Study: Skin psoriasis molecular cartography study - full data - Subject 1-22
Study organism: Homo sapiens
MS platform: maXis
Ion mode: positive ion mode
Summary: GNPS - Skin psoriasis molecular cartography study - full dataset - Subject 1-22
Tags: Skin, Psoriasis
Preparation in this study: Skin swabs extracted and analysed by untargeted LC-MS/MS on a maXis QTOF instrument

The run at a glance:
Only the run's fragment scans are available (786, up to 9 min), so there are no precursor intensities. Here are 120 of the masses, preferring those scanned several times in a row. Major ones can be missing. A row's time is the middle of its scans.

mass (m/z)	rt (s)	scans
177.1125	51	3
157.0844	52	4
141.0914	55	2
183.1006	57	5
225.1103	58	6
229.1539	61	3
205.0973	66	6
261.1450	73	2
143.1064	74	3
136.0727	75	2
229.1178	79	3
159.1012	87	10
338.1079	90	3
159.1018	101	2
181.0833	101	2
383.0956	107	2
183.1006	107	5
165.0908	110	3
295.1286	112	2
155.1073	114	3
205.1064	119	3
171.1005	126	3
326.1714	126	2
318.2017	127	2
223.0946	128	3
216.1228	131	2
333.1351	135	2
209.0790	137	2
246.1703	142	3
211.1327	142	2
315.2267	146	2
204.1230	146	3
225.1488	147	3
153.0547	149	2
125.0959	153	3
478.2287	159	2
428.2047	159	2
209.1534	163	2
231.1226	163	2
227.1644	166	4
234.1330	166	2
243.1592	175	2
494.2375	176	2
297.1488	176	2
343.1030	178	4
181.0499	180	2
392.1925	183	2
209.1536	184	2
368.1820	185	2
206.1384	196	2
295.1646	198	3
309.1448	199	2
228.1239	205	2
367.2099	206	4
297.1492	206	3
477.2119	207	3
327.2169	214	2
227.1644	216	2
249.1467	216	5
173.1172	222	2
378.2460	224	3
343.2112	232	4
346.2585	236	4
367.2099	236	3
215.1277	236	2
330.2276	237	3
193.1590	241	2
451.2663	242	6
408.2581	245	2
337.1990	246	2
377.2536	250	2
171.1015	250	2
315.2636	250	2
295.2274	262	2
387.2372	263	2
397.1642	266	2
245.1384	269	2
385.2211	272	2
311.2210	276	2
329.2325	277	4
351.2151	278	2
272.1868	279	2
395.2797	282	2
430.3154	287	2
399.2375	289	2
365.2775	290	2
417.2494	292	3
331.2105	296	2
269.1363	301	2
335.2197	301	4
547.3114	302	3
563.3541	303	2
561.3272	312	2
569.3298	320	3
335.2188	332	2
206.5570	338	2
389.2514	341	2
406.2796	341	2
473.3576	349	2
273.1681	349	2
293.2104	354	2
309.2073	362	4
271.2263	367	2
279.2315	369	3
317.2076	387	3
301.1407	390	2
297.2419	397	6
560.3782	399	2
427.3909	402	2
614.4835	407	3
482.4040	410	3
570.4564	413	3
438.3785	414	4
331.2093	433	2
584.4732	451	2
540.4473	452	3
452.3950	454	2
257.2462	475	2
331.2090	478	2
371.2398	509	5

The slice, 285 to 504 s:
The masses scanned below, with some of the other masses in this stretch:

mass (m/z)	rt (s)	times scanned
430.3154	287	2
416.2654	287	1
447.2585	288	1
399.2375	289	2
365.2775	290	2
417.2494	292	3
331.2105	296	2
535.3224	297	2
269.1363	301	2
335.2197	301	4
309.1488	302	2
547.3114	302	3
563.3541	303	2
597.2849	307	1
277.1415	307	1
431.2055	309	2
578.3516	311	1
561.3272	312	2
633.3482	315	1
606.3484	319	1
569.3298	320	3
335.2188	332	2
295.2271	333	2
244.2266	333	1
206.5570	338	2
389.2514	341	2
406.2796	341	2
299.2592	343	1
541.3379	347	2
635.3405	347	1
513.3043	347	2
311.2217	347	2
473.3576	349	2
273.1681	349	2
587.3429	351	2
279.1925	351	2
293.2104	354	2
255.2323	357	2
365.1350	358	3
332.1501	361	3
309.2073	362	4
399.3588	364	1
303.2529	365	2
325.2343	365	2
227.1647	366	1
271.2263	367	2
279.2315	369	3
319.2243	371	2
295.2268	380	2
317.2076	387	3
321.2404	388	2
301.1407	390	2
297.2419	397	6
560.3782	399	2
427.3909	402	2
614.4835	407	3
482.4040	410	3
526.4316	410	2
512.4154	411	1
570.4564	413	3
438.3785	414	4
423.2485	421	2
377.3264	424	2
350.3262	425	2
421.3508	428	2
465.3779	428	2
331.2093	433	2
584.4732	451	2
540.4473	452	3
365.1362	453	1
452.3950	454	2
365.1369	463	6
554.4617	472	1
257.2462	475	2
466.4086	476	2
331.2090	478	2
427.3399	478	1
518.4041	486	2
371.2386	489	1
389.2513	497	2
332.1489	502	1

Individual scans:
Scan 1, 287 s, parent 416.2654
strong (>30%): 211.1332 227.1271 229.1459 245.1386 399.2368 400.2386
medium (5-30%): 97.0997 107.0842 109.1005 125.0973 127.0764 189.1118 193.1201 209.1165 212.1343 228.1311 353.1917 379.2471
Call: Best ion formula, uncertain: C21H38NO7+. Another ion of the same compound would help confirm this.
Peak assignments:
  107.0842: C8H11+
  109.1005: C8H13+
  127.0764: C7H11O2+
  189.1118: C9H17O4+
  209.1165: C12H17O3+
  211.1332: C12H19O3+
  227.1271: C12H19O4+
  245.1386: C12H21O5+
  399.2368: C21H35O7+

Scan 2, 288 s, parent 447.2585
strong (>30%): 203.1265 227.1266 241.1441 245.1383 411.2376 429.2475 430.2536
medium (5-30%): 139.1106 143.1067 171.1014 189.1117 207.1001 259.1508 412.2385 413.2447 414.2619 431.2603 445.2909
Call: Best ion formula, uncertain: C22H39O9+.
Peak assignments:
  139.1106: C9H15O+
  143.1067: C8H15O2+
  171.1014: C9H15O3+
  189.1117: C9H17O4+
  203.1265: C10H19O4+
  207.1001: C12H15O3+
  227.1266: C12H19O4+
  241.1441: C13H21O4+
  245.1383: C12H21O5+
  411.2376: C22H35O7+
  429.2475: C22H37O8+

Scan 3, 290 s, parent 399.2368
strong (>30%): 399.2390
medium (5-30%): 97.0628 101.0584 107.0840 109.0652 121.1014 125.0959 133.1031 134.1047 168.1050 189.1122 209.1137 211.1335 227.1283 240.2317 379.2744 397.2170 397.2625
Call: Best ion formula, uncertain: C21H35O7+.

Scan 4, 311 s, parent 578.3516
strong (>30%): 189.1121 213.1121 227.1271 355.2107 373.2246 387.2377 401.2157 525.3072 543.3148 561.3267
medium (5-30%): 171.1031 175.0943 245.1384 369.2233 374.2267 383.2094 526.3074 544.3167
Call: Ion formula C28H52NO11+; adduct and structure open.
Peak assignments:
  171.1031: C12H13N+•
  189.1121: C9H17O4+
  213.1121: C11H17O4+
  227.1271: C12H19O4+
  245.1384: C12H21O5+
  355.2107: C19H31O6+
  373.2246: C19H33O7+
  387.2377: C20H35O7+
  401.2157: C20H33O8+
  525.3072: C28H45O9+
  543.3148: C28H47O10+
  561.3267: C28H49O11+

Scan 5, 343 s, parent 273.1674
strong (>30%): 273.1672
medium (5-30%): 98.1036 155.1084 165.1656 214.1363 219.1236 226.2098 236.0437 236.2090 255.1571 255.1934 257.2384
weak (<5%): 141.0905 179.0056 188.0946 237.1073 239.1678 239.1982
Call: Neutral losses: H2O to 255.1571.

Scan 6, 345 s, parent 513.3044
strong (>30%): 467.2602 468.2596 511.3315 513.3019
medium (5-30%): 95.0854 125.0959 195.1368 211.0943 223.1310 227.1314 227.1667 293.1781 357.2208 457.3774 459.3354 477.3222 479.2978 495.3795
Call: Neutral losses: C2H6O to 467.2602. Low-mass fragments fit 95.0854 C7H11+.

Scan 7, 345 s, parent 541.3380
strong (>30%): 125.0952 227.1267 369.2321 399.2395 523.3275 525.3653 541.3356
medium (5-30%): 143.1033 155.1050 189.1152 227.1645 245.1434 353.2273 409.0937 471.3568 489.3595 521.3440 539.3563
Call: Neutral losses: H2O to 523.3275.

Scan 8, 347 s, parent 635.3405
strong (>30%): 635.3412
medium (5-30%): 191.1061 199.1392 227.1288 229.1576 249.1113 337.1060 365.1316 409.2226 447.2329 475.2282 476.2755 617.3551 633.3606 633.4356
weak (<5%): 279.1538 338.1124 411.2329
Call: No confident match or formula.

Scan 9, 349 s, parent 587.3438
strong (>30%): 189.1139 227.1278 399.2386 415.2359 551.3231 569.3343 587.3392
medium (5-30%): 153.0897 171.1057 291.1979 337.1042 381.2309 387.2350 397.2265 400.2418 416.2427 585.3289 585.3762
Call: Neutral losses: H2O to 569.3343, 2 H2O to 551.3231. Formula candidates: C31H47N4O7+, score 0.14.

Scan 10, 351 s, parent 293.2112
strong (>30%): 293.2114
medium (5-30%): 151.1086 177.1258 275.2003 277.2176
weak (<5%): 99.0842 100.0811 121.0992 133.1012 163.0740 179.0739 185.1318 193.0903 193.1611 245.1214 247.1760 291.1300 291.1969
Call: Best ion formula, uncertain: C18H29O3+.

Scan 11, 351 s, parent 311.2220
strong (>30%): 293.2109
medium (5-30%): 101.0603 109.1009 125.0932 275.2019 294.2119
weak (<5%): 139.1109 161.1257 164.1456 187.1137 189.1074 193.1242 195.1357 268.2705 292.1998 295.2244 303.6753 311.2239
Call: Likely formula C18H30O4 ([M+H]+, ion C18H31O4+).
Peak assignments:
  101.0603: C5H9O2+
  109.1009: C8H13+
  275.2019: C18H27O2+
  293.2109: C18H29O3+
  311.2239: precursor

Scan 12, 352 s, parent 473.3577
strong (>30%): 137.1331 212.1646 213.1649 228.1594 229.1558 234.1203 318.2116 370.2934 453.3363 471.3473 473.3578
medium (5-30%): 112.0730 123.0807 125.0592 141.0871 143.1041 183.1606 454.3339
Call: Low-mass fragments fit 137.1331 C10H17+.

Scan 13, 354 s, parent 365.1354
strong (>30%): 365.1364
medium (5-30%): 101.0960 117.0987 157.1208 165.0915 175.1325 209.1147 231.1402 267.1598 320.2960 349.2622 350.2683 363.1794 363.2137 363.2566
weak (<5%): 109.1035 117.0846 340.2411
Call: Neutral losses: H3PO4 to 267.1598.

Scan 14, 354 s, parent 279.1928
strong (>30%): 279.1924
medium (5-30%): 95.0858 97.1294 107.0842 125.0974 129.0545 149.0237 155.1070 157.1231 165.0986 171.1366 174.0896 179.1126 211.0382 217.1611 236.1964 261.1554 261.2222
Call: Low-mass fragments fit 157.1231 C9H17O2+, 95.0858 C7H11+.

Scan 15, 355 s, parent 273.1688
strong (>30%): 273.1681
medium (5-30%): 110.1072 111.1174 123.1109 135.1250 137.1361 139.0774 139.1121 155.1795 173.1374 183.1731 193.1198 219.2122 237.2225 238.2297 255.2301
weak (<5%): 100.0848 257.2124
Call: Neutral losses: C6H10O5 to 111.1174. Low-mass fragments fit 155.1795 C11H23+, 111.1174 C8H15+.

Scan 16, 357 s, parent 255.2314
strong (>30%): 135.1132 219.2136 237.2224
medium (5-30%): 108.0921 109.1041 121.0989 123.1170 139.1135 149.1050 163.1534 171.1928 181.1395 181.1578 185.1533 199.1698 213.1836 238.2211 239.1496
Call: Ion formula C16H31O2+; adduct and structure open.

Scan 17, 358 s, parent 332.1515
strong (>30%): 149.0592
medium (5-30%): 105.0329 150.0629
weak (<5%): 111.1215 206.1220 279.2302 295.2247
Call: Tentatively Diethylene glycol dibenzoate, O=C(OCCOCCOC(=O)c1ccccc1)c1ccccc1 (C18H18O5, [M+NH4]+). A better scan would help confirm this.
Possible structures for C18H18O5 [M+NH4]+ (probability):
  Diethylene glycol dibenzoate, O=C(OCCOCCOC(=O)c1ccccc1)c1ccccc1 (70%)
  other (30%)
Peak assignments:
  105.0329: C7H5O+
  149.0592: C9H9O2+

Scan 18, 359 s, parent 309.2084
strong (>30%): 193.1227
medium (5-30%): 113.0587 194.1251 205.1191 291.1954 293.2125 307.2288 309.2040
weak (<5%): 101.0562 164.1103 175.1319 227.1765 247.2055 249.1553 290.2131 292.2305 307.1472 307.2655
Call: Best ion formula, uncertain: C18H29O4+. A better scan would help confirm this.
Peak assignments:
  113.0587: C6H9O2+
  193.1227: C12H17O2+
  247.2055: C17H27O+
  291.1954: C18H27O3+
  309.2040: precursor

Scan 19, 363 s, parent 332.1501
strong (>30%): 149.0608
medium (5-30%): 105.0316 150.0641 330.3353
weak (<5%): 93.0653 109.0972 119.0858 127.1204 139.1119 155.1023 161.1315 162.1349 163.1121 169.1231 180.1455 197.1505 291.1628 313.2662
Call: Ion formula C18H22NO5+; adduct and structure open. A better scan would help confirm this.
Peak assignments:
  149.0608: C9H9O2+

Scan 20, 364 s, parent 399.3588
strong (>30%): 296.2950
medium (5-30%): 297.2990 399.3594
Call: Likely formula C23H46N2O3 ([M+H]+, ion C23H47N2O3+). Likely class: Carboxylic acids and derivatives.
Possible structures for C23H46N2O3 [M+H]+ (probability):
  pendecamaine, CCCCCCCCCCCCCCCC(=O)NCCC[N+](C)(C)CC(=O)[O-] (62%)
  other (38%)
Peak assignments:
  296.2950: C19H38NO+
  399.3594: precursor

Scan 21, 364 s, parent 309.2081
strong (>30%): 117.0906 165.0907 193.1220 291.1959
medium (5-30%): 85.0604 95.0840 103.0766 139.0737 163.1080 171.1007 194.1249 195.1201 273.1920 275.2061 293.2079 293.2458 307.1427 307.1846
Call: Likely formula C18H28O4 ([M+H]+, ion C18H29O4+). A better scan would help confirm this.
Peak assignments:
  117.0906: C6H13O2+
  165.0907: C10H13O2+
  171.1007: C9H15O3+
  193.1220: C12H17O2+
  291.1959: C18H27O3+

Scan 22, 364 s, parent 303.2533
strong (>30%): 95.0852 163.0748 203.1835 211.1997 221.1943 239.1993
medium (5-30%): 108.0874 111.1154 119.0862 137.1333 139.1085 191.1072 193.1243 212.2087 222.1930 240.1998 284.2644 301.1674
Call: Ion formula C17H35O4+; adduct and structure open. Much of the strong signal is not assigned to this ion.

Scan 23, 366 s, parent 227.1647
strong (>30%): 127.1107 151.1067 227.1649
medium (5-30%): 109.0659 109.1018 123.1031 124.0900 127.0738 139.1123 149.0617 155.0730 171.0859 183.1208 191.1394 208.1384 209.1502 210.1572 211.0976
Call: Best ion formula, uncertain: C13H23O3+.

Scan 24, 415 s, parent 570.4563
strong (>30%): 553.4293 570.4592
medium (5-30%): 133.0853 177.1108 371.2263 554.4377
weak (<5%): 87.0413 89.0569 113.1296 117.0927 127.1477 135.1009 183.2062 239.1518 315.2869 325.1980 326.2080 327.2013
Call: Likely formula C29H60O9 ([M+NH4]+, ion C29H64NO9+). Likely class: Organooxygen compounds.
Possible structures for C29H60O9 [M+NH4]+ (probability):
  CCCCCCCCCCCCCOCCOCCOCCOCCOCCOCCOCCOCCO (33%)
  CC(C)CCCCCCCCCCOCCOCCOCCOCCOCCOCCOCCOCCO (7%)
  other (60%)
Peak assignments:
  127.1477: C9H19+
  133.0853: C6H13O3+
  135.1009: C6H15O3+
  177.1108: C8H17O4+
  327.2013: C14H31O8+
  371.2263: C16H35O9+
  553.4293: C29H61O9+
  570.4592: precursor

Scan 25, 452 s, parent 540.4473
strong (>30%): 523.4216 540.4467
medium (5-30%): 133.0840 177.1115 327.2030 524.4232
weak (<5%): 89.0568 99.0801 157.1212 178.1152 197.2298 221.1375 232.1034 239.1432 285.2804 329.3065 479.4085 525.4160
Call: [M+NH4]+ of C28H58O8; a weak lead is CCCCCCCCCCCCCCOCCOCCOCCOCCOCCOCCOCCO or something close to it.
Peak assignments:
  285.2804: C18H37O2+
  327.2030: C14H31O8+
  523.4216: C28H59O8+
  540.4467: precursor

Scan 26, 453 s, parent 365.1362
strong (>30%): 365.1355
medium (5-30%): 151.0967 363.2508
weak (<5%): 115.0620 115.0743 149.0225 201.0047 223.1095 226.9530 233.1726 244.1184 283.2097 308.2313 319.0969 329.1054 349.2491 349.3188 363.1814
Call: Unknown.

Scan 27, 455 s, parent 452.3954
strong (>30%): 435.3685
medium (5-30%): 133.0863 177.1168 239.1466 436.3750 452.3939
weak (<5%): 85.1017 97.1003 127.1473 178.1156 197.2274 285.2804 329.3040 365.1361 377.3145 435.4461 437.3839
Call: [M+NH4]+ of C24H50O6; a weak lead is CCCCCCCCCCCCCCOCCOCCOCCOCCOCCO or something close to it. Likely class: Organooxygen compounds.
Peak assignments:
  435.3685: C24H51O6+
  452.3939: precursor

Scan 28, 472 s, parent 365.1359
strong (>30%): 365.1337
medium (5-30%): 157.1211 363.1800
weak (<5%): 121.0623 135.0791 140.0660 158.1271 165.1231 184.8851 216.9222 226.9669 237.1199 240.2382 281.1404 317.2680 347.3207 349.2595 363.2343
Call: Best ion formula, uncertain: C20H22NaO5+.

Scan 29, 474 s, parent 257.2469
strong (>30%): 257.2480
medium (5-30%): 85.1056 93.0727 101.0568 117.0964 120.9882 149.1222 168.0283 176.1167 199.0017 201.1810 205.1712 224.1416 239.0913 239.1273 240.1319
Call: Best ion formula, uncertain: C16H33O2+.

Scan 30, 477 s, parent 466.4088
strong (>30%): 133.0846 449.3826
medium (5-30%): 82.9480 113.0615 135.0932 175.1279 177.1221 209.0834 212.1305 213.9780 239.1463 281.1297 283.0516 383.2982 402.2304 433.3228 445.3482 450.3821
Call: [M+NH4]+ of C25H52O6; a weak lead is CCCCCCCCCCCCCCCOCCOCCOCCOCCOCCO or something close to it. A better scan would help confirm this.
Peak assignments:
  449.3826: C25H53O6+

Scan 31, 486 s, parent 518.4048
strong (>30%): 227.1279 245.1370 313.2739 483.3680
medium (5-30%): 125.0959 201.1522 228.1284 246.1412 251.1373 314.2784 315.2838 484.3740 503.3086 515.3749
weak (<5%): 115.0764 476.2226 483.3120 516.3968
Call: Best ion formula, uncertain: C28H56NO7+.
Peak assignments:
  115.0764: C6H11O2+
  125.0959: C8H13O+
  227.1279: C12H19O4+
  245.1370: C12H21O5+
  313.2739: C19H37O3+
  483.3680: C28H51O6+

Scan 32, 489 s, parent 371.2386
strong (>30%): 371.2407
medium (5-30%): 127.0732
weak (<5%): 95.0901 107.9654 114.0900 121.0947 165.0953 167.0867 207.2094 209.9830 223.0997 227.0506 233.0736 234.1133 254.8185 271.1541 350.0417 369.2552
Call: Best ion formula, uncertain: C18H36NaO6+. A better scan would help confirm this.

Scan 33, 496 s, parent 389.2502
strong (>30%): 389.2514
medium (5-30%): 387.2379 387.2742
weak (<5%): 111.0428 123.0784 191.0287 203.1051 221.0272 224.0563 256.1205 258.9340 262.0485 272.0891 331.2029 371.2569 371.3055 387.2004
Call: Best ion formula, uncertain: C18H38NaO7+. Another ion of the same compound would help confirm this.

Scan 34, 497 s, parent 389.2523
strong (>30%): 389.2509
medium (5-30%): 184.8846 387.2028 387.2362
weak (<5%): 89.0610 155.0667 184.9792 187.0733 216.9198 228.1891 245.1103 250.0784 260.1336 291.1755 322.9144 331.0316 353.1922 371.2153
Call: No annotation.

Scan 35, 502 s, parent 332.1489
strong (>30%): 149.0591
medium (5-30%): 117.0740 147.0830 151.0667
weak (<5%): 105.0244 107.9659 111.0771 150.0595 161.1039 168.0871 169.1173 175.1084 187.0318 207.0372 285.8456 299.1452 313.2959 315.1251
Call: Ion formula C18H22NO5+; adduct and structure open.
Peak assignments:
  149.0591: C9H9O2+

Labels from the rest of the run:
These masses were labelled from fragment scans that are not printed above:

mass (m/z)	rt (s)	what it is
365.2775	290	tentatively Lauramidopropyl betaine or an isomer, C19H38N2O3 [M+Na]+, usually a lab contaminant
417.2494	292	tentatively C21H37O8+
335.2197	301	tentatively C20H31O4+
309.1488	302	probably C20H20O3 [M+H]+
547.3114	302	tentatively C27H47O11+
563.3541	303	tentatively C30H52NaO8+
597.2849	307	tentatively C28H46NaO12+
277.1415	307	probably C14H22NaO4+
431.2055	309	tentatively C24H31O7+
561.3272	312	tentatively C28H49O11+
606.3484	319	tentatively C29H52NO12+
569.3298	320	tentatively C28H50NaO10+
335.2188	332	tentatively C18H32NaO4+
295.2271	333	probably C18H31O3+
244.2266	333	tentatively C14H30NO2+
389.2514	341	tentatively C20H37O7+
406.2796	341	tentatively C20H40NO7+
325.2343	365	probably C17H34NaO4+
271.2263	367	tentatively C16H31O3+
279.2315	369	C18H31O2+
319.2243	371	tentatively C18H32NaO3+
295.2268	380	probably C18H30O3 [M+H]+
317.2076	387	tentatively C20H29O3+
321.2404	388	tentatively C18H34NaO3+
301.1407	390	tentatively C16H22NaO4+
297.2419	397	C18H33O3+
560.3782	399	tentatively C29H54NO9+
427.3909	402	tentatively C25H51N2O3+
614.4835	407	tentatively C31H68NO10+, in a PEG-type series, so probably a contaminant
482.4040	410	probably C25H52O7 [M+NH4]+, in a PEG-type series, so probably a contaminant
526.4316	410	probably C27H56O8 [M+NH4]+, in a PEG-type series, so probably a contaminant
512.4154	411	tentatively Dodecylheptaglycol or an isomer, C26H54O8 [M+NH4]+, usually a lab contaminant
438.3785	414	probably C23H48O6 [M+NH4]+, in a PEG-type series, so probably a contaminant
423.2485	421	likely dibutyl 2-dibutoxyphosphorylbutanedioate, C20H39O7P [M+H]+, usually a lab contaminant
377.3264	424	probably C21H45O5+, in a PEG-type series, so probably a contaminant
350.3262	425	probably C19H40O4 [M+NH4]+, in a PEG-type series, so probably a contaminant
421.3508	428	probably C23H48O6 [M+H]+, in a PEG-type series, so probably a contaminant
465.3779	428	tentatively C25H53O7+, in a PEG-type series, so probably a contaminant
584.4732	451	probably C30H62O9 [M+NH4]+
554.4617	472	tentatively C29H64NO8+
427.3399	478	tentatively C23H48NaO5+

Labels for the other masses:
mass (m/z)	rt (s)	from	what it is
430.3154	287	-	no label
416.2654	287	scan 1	tentatively C21H38NO7+
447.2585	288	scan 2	tentatively C22H39O9+
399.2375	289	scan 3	tentatively C21H35O7+
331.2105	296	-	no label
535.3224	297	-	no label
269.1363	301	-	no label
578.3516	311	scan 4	C28H52NO11+
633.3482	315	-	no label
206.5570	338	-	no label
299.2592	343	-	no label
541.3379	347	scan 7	no label
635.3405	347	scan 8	no label
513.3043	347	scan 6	no label
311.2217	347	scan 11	probably C18H30O4 [M+H]+
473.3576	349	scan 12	no label
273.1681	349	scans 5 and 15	no label
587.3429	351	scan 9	no label
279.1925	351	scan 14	no label
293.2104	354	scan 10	tentatively C18H29O3+
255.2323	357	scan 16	probably C16H31O2+
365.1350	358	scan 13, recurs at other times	no label (perhaps background, or a peak's tail)
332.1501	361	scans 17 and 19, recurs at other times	tentatively Diethylene glycol dibenzoate, C18H18O5 [M+NH4]+, usually a lab contaminant (perhaps background, or a peak's tail)
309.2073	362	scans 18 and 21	probably C18H28O4 [M+H]+
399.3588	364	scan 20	probably C23H46N2O3 [M+H]+
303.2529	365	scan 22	probably C17H35O4+ (the spectrum may be mixed)
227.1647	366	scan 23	tentatively C13H23O3+
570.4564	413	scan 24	probably C29H60O9 [M+NH4]+, in a PEG-type series, so probably a contaminant
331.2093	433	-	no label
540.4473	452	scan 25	tentatively CCCCCCCCCCCCCCOCCOCCOCCOCCOCCOCCOCCO or an isomer, C28H58O8 [M+NH4]+, usually a lab contaminant
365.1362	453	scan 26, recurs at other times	no label (perhaps background, or a peak's tail)
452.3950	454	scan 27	tentatively CCCCCCCCCCCCCCOCCOCCOCCOCCOCCO or an isomer, C24H50O6 [M+NH4]+, usually a lab contaminant
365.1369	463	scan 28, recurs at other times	tentatively C20H22NaO5+ (perhaps background, or a peak's tail)
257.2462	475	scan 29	tentatively C16H33O2+
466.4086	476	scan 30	tentatively CCCCCCCCCCCCCCCOCCOCCOCCOCCOCCO or an isomer, C25H52O6 [M+NH4]+, usually a lab contaminant
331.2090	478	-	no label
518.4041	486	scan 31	tentatively C28H56NO7+
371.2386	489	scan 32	tentatively C18H36NaO6+
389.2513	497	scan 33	tentatively C18H38NaO7+
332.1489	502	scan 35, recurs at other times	C18H22NO5+ (perhaps background, or a peak's tail)